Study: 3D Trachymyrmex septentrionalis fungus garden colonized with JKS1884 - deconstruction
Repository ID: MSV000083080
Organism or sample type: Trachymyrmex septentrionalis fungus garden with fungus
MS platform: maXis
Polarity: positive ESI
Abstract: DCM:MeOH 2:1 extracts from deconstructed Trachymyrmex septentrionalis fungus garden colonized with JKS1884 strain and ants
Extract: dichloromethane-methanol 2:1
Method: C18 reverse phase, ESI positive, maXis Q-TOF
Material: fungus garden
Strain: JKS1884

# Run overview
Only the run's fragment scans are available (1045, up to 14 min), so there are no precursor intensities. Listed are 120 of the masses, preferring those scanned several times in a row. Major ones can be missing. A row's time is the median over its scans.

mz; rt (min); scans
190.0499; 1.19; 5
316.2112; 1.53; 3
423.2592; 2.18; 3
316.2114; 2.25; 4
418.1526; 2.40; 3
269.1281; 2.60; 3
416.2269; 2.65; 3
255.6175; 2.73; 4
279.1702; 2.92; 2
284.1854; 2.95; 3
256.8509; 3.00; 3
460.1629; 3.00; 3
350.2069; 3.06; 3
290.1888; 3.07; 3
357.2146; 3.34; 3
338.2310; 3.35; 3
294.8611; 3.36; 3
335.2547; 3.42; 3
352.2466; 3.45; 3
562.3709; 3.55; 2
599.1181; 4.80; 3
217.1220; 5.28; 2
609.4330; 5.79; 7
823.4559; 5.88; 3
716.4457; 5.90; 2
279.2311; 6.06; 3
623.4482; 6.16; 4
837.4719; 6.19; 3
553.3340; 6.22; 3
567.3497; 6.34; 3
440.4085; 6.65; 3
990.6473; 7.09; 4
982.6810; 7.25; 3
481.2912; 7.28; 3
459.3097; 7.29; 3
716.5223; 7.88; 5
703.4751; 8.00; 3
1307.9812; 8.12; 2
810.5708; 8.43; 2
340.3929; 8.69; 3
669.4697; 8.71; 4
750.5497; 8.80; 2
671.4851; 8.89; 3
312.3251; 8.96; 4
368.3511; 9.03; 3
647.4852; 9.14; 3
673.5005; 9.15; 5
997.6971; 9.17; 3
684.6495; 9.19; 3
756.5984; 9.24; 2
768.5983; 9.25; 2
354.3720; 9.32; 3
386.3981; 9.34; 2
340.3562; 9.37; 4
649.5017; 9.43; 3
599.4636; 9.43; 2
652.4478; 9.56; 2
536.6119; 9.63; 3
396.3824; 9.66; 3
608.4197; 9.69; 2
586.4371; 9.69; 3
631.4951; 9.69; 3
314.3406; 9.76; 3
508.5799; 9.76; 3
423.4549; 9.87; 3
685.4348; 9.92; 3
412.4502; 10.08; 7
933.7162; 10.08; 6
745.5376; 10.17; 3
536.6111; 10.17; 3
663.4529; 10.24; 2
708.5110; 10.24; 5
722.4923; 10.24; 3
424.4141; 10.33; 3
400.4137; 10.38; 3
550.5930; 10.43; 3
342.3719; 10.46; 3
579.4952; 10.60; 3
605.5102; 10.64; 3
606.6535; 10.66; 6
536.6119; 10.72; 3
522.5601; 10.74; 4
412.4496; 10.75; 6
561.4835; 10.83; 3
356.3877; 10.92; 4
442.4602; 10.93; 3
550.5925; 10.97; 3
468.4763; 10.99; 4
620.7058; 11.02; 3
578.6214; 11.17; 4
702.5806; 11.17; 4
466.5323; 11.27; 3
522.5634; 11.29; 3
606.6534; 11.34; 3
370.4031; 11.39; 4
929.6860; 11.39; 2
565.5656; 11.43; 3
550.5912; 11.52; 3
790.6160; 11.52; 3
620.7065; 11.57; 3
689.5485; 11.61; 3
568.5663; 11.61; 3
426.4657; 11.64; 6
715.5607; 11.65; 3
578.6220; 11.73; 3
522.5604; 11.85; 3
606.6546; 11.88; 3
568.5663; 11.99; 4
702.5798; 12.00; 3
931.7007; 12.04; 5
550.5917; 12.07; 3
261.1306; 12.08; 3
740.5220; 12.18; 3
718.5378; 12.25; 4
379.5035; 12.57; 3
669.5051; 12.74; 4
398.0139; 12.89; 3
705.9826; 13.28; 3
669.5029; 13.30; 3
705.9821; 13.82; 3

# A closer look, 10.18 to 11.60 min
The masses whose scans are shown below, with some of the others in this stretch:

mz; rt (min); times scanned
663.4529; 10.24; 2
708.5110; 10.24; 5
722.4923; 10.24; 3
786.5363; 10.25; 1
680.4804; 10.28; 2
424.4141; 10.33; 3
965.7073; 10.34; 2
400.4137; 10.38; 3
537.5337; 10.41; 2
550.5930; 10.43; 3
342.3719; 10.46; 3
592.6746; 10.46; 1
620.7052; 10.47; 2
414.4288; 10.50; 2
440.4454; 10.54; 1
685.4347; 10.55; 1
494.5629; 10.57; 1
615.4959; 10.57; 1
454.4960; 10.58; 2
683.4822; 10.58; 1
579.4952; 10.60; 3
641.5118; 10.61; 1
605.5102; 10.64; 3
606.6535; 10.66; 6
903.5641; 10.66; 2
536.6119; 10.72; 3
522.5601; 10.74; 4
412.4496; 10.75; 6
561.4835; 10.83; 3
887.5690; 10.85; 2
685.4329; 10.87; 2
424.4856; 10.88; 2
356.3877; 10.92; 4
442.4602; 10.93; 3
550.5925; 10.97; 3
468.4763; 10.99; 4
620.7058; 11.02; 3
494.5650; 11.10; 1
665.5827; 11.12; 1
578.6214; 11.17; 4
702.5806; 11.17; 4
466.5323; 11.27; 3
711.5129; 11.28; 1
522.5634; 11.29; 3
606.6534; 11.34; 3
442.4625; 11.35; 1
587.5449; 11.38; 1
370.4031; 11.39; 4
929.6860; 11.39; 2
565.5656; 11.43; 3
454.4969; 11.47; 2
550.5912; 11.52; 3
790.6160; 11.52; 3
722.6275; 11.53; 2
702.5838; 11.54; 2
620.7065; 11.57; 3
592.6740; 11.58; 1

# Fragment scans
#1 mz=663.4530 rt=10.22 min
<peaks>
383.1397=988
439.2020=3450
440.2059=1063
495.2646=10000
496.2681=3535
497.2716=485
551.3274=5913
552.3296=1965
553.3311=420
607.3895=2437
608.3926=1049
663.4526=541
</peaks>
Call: C42H63O4P, seen as [M+H]+. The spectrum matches Tris(2,4-di-tert-butylphenyl)phosphate, CC(C)(C)c1ccc(OP(=O)(Oc2ccc(C(C)(C)C)cc2C(C)(C)C)Oc2ccc(C(C)(C)C)cc2C(C)(C)C)c(C(C)(C)C)c1 (MSI level 2).
Annotated peaks:
- 383.1397 C22H24O4P+
- 439.2020 C26H32O4P+
- 495.2646 C30H40O4P+
- 551.3274 C34H48O4P+
- 607.3895 C38H56O4P+ loss of C4H8
- 663.4526 precursor

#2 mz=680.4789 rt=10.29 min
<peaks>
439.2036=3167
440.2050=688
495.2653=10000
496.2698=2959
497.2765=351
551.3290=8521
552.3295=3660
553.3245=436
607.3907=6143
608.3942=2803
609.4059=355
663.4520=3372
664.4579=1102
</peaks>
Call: Comes out with scan 1, and together they fit one molecule, C42H63O4P, as [M+H]+ there and [M+NH4]+ here. [M+NH4]+ of C42H63O4P, probably Tris(2,4-di-tert-butylphenyl)phosphate, CC(C)(C)c1ccc(OP(=O)(Oc2ccc(C(C)(C)C)cc2C(C)(C)C)Oc2ccc(C(C)(C)C)cc2C(C)(C)C)c(C(C)(C)C)c1. (p = 0.80). Likely class: Organic phosphoric acids and derivatives.
Annotated peaks:
- 439.2036 C26H32O4P+
- 495.2653 C30H40O4P+
- 551.3290 C34H48O4P+
- 607.3907 C38H56O4P+ loss of C4H11N
- 663.4520 C42H64O4P+ loss of NH3
Possible structures for C42H63O4P [M+NH4]+ (probability):
- Tris(2,4-di-tert-butylphenyl)phosphate, CC(C)(C)c1ccc(OP(=O)(Oc2ccc(C(C)(C)C)cc2C(C)(C)C)Oc2ccc(C(C)(C)C)cc2C(C)(C)C)c(C(C)(C)C)c1 80%
- not listed 20%

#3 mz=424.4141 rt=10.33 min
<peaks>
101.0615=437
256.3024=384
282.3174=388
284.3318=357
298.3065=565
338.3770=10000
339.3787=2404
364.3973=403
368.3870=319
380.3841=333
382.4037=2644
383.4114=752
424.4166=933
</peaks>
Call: Best ion formula, uncertain: C27H54NO2+. A better scan would help confirm this. (p = 0.70).
Annotated peaks:
- 338.3770 C23H48N+ loss of C4H6O2
- 382.4037 C25H52NO+ loss of C2H2O
- 424.4166 precursor

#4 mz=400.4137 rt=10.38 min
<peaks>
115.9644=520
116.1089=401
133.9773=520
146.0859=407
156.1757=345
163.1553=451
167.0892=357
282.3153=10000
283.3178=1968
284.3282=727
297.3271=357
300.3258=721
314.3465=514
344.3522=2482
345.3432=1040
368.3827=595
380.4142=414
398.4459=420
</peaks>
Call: Losses from the precursor: C4H8 to 344.3522. Tentative formulas, best first: C25H54NO2+, score 0.45.

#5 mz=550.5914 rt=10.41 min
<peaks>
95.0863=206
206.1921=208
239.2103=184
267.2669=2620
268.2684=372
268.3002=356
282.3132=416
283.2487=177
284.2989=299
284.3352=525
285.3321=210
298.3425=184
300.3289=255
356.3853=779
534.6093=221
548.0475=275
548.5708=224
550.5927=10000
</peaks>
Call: Best ion formula, uncertain: C37H76NO+.

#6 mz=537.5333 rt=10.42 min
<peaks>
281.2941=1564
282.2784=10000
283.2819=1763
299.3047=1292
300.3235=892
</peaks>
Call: [M+H]+ of C34H68N2O2; a weak lead is N-[2-(hexadecanoylamino)ethyl]hexadecanamide, CCCCCCCCCCCCCCCC(=O)NCCNC(=O)CCCCCCCCCCCCCCC or something close to it. (p = 0.67). Likely class: Fatty Acyls.
Annotated peaks:
- 281.2941 C18H37N2+
- 282.2784 C18H36NO+
- 299.3047 C18H39N2O+

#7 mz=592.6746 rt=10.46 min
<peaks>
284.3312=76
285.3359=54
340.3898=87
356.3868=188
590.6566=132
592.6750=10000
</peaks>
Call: Best ion formula, uncertain: C41H86N+.

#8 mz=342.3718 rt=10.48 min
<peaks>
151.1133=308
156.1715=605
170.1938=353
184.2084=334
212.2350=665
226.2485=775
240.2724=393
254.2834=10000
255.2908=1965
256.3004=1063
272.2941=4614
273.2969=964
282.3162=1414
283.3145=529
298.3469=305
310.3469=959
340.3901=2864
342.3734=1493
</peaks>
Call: Tentative formulas, best first: C22H48NO+, score 0.53. The first would be C22H47NO as [M+H]+. Assuming C22H48NO+: fragments: 310.3469 C21H44N+, 282.3162 C19H40N+, 272.2941 C17H38NO+, 256.3004 C17H38N+, 254.2834 C17H36N+.

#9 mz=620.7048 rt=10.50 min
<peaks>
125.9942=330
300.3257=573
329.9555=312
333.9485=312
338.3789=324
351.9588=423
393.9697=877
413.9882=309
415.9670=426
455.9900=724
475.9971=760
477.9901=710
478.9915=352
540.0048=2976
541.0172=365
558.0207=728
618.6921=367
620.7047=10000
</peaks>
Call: Likely inorganic or metal-containing ion. (p = 0.80)

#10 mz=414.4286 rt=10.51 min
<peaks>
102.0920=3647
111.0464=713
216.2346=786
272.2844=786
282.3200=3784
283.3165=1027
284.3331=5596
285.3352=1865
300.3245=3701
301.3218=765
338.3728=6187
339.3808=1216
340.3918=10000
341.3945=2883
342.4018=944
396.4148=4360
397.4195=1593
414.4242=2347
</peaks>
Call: Ion formula C26H56NO2+; adduct and structure open. A better scan would help confirm this.

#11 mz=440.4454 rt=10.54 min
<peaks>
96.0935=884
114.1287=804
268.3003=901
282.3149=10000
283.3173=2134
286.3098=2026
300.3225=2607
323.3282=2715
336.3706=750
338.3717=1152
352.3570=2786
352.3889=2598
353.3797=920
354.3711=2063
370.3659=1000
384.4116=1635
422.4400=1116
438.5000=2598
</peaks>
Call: Best ion formula, uncertain: C28H58NO2+. A better scan would help confirm this.

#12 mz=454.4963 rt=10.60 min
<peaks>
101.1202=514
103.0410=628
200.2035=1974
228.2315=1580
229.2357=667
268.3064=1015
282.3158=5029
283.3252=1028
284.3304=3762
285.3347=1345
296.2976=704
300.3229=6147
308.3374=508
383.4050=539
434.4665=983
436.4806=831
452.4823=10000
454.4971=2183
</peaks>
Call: Ion formula C30H64NO+; adduct and structure open. A better scan would help confirm this.

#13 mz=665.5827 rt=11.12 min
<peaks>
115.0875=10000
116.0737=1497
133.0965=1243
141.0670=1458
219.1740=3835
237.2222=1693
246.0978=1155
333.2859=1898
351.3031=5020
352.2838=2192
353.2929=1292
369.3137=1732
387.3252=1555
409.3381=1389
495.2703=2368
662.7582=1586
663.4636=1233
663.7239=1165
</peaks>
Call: Best ion formula, uncertain: C40H77N2O5+. (p = 0.59).
Annotated peaks:
- 115.0875 C5H11N2O+
- 133.0965 C5H13N2O2+
- 141.0670 C6H9N2O2+
- 219.1740 C15H23O+
- 237.2222 C16H29O+
- 351.3031 C21H39N2O2+
- 352.2838 C21H38NO3+
- 369.3137 C21H41N2O3+
Possible structures for C40H76N2O5 [M+H]+ (probability):
- CCCCCCCCCCCCCC(CC(=O)NC(CCCN)C(=O)O)OC(=O)CCCCCCCCCC1CC1CCCCCC 10%
- CCCCCCCCCC=CCCCCCCCC(=O)OC(CCCCCCCC)CCCCCCC(=O)NC(CCCN)C(=O)O 8%
- not listed 82%

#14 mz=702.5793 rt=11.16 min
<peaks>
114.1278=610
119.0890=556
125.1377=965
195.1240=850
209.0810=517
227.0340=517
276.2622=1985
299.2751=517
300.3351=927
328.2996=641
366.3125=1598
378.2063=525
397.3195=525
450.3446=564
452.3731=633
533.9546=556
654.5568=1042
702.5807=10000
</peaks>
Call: Low-mass fragments fit 114.1278 C7H16N+.

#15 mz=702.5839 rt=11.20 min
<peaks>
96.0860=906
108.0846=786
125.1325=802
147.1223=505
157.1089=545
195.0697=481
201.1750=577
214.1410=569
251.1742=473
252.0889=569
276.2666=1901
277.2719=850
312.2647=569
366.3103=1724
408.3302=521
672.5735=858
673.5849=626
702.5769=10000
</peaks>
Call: Losses from the precursor: CH2O to 672.5735. Low-mass fragments fit 125.1325 C9H17+.

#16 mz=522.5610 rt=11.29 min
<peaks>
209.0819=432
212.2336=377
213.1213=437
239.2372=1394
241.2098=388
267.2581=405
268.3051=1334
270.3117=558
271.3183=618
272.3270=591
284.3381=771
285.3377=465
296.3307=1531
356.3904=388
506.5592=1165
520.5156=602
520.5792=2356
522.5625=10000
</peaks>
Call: Best ion formula, uncertain: C35H72NO+. A better scan would help confirm this.

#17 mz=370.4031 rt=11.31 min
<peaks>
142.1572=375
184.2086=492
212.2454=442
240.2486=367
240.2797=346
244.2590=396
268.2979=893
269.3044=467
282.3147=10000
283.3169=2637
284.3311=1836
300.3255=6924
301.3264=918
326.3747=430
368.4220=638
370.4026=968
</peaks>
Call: Best ion formula, uncertain: C24H52NO+. A better scan would help confirm this. (p = 0.76).
Annotated peaks:
- 282.3147 C19H40N+ loss of C5H12O
- 284.3311 C19H42N+ loss of C5H10O
- 300.3255 C19H42NO+ loss of C5H10
- 370.4026 precursor

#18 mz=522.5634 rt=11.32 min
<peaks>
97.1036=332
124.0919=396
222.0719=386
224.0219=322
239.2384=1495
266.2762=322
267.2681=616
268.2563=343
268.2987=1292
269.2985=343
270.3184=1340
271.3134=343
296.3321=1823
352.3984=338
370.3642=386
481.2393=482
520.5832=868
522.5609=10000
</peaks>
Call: Best ion formula, uncertain: C35H72NO+. A better scan would help confirm this.

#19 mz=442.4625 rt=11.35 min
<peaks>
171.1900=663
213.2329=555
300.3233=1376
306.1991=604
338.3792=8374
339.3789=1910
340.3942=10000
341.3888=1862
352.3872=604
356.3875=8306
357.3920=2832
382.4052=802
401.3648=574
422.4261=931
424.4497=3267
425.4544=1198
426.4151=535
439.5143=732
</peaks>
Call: Tentative formulas, best first: C28H60NO2+, score 0.87. The first would be C28H59NO2 as [M+H]+. Assuming C28H60NO2+: assigned ions: 424.4497 C28H58NO+, 382.4052 C25H52NO+, 356.3875 C23H50NO+, 340.3942 C23H50N+, 338.3792 C23H48N+.

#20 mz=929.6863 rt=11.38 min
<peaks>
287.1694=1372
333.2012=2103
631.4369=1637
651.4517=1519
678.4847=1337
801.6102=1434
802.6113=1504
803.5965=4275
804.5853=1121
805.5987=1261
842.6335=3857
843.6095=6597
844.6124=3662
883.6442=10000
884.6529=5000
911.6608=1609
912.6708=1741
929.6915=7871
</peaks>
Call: Losses from the precursor: C2H6O to 883.6442.

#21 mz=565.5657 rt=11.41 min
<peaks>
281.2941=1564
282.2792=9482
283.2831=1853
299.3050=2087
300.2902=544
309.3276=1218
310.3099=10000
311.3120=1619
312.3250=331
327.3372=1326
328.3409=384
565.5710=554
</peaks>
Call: [M+H]+ of C36H72N2O2; probably N-[2-(hexadecanoylamino)ethyl]octadecanamide, CCCCCCCCCCCCCCCCCC(=O)NCCNC(=O)CCCCCCCCCCCCCCC or a near isomer. (p = 0.73). Likely class: Fatty Acyls.
Annotated peaks:
- 281.2941 C18H37N2+
- 282.2792 C18H36NO+
- 299.3050 C18H39N2O+
- 300.2902 C18H38NO2+
- 309.3276 C20H41N2+
- 310.3099 C20H40NO+
- 327.3372 C20H43N2O+
- 565.5710 precursor

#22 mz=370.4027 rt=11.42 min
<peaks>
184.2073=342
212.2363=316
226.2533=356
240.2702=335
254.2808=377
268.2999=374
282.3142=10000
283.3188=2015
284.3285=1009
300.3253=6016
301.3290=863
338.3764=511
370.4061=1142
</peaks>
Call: Best ion formula, uncertain: C24H52NO+. A better scan would help confirm this.

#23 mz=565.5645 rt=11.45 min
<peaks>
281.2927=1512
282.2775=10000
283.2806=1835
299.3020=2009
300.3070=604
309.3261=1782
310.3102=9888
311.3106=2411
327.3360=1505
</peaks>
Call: Best ion formula, uncertain: C36H73N2O2+. The call may need more than this one scan.

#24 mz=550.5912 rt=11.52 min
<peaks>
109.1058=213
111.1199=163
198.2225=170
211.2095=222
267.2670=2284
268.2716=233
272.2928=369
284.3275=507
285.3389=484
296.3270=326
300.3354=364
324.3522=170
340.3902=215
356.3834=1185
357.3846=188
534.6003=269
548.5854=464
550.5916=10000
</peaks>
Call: Best ion formula, uncertain: C37H76NO+. A better scan would help confirm this.

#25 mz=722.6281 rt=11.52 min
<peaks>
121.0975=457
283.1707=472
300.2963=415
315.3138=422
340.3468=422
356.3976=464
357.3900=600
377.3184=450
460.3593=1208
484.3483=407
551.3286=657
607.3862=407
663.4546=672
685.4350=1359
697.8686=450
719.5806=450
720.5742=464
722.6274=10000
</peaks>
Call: Best ion formula, uncertain: C42H85NNaO6+. This ion alone may not settle the call.

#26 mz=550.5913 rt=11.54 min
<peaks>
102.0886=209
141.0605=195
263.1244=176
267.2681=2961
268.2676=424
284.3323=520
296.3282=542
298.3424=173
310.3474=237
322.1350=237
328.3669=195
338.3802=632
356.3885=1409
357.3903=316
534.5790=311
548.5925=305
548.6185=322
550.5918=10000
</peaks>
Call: Best ion formula, uncertain: C37H76NO+. (p = 0.83).
Annotated peaks:
- 267.2681 C18H35O+
- 284.3323 C19H42N+
- 310.3474 C21H44N+
- 338.3802 C23H48N+
- 356.3885 C23H50NO+
- 550.5918 precursor

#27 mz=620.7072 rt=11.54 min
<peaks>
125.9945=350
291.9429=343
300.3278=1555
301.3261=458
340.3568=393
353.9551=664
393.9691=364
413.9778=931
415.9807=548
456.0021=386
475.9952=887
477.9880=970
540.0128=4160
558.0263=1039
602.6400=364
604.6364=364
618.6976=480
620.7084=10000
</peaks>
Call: Likely inorganic or metal-containing ion. A better scan would help confirm this. (p = 0.62)

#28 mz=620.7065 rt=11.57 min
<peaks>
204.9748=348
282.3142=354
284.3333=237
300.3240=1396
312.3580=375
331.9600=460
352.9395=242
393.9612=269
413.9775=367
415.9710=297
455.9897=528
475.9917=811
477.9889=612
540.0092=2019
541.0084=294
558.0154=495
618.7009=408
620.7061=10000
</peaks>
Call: Likely inorganic or metal-containing ion. A better scan would help confirm this. (p = 0.70)

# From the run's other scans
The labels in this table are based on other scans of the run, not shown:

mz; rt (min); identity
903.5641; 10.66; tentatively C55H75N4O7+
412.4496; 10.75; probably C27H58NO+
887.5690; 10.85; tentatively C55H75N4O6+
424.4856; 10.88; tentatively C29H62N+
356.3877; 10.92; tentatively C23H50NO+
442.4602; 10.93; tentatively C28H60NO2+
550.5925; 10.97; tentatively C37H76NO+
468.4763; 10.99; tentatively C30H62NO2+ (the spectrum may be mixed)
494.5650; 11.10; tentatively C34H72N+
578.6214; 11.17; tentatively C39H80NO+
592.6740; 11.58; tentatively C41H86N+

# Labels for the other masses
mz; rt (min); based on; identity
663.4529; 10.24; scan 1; putatively Tris(2,4-di-tert-butylphenyl)phosphate, C42H63O4P [M+H]+, usually a lab contaminant
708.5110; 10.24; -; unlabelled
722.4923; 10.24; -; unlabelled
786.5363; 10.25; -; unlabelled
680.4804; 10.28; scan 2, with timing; probably [M+NH4]+ of the molecule that gives 663.4529 (putatively Tris(2,4-di-tert-butylphenyl)phosphate), usually a lab contaminant
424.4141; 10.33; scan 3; tentatively C27H54NO2+
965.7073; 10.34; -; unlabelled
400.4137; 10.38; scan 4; unlabelled
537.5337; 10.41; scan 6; tentatively N-[2-(hexadecanoylamino)ethyl]hexadecanamide or an isomer, C34H68N2O2 [M+H]+, usually a lab contaminant
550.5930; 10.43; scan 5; tentatively C37H76NO+
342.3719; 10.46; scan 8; unlabelled
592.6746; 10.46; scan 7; tentatively C41H86N+
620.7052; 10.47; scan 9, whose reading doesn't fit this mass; unlabelled
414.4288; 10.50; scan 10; probably C26H56NO2+
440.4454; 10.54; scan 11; tentatively C28H58NO2+
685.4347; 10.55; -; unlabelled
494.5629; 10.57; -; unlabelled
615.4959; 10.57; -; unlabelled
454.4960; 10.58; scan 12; probably C30H64NO+
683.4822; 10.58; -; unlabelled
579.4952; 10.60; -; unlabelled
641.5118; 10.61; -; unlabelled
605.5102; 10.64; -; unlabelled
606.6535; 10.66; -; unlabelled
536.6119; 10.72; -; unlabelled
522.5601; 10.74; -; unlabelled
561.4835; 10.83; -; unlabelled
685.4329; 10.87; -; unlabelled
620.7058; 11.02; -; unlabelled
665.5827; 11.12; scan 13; tentatively C40H77N2O5+
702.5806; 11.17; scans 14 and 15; unlabelled
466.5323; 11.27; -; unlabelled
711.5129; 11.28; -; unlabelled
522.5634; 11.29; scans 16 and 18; tentatively C35H72NO+
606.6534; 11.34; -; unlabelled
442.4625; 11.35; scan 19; unlabelled
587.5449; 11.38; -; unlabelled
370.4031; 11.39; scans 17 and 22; tentatively C24H52NO+
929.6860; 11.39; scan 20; unlabelled
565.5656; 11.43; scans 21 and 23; likely N-[2-(hexadecanoylamino)ethyl]octadecanamide or an isomer, C36H72N2O2 [M+H]+, usually a lab contaminant
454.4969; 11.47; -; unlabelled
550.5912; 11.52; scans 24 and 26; tentatively C37H76NO+
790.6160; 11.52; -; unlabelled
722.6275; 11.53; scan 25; tentatively C42H85NNaO6+
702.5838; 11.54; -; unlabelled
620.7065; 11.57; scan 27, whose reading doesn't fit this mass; unlabelled

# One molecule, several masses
- At 10.24 min, 2 masses probably come from one molecule, putatively Tris(2,4-di-tert-butylphenyl)phosphate (C42H63O4P), usually a lab contaminant: 663.4529 [M+H]+ and 680.4804 [M+NH4]+.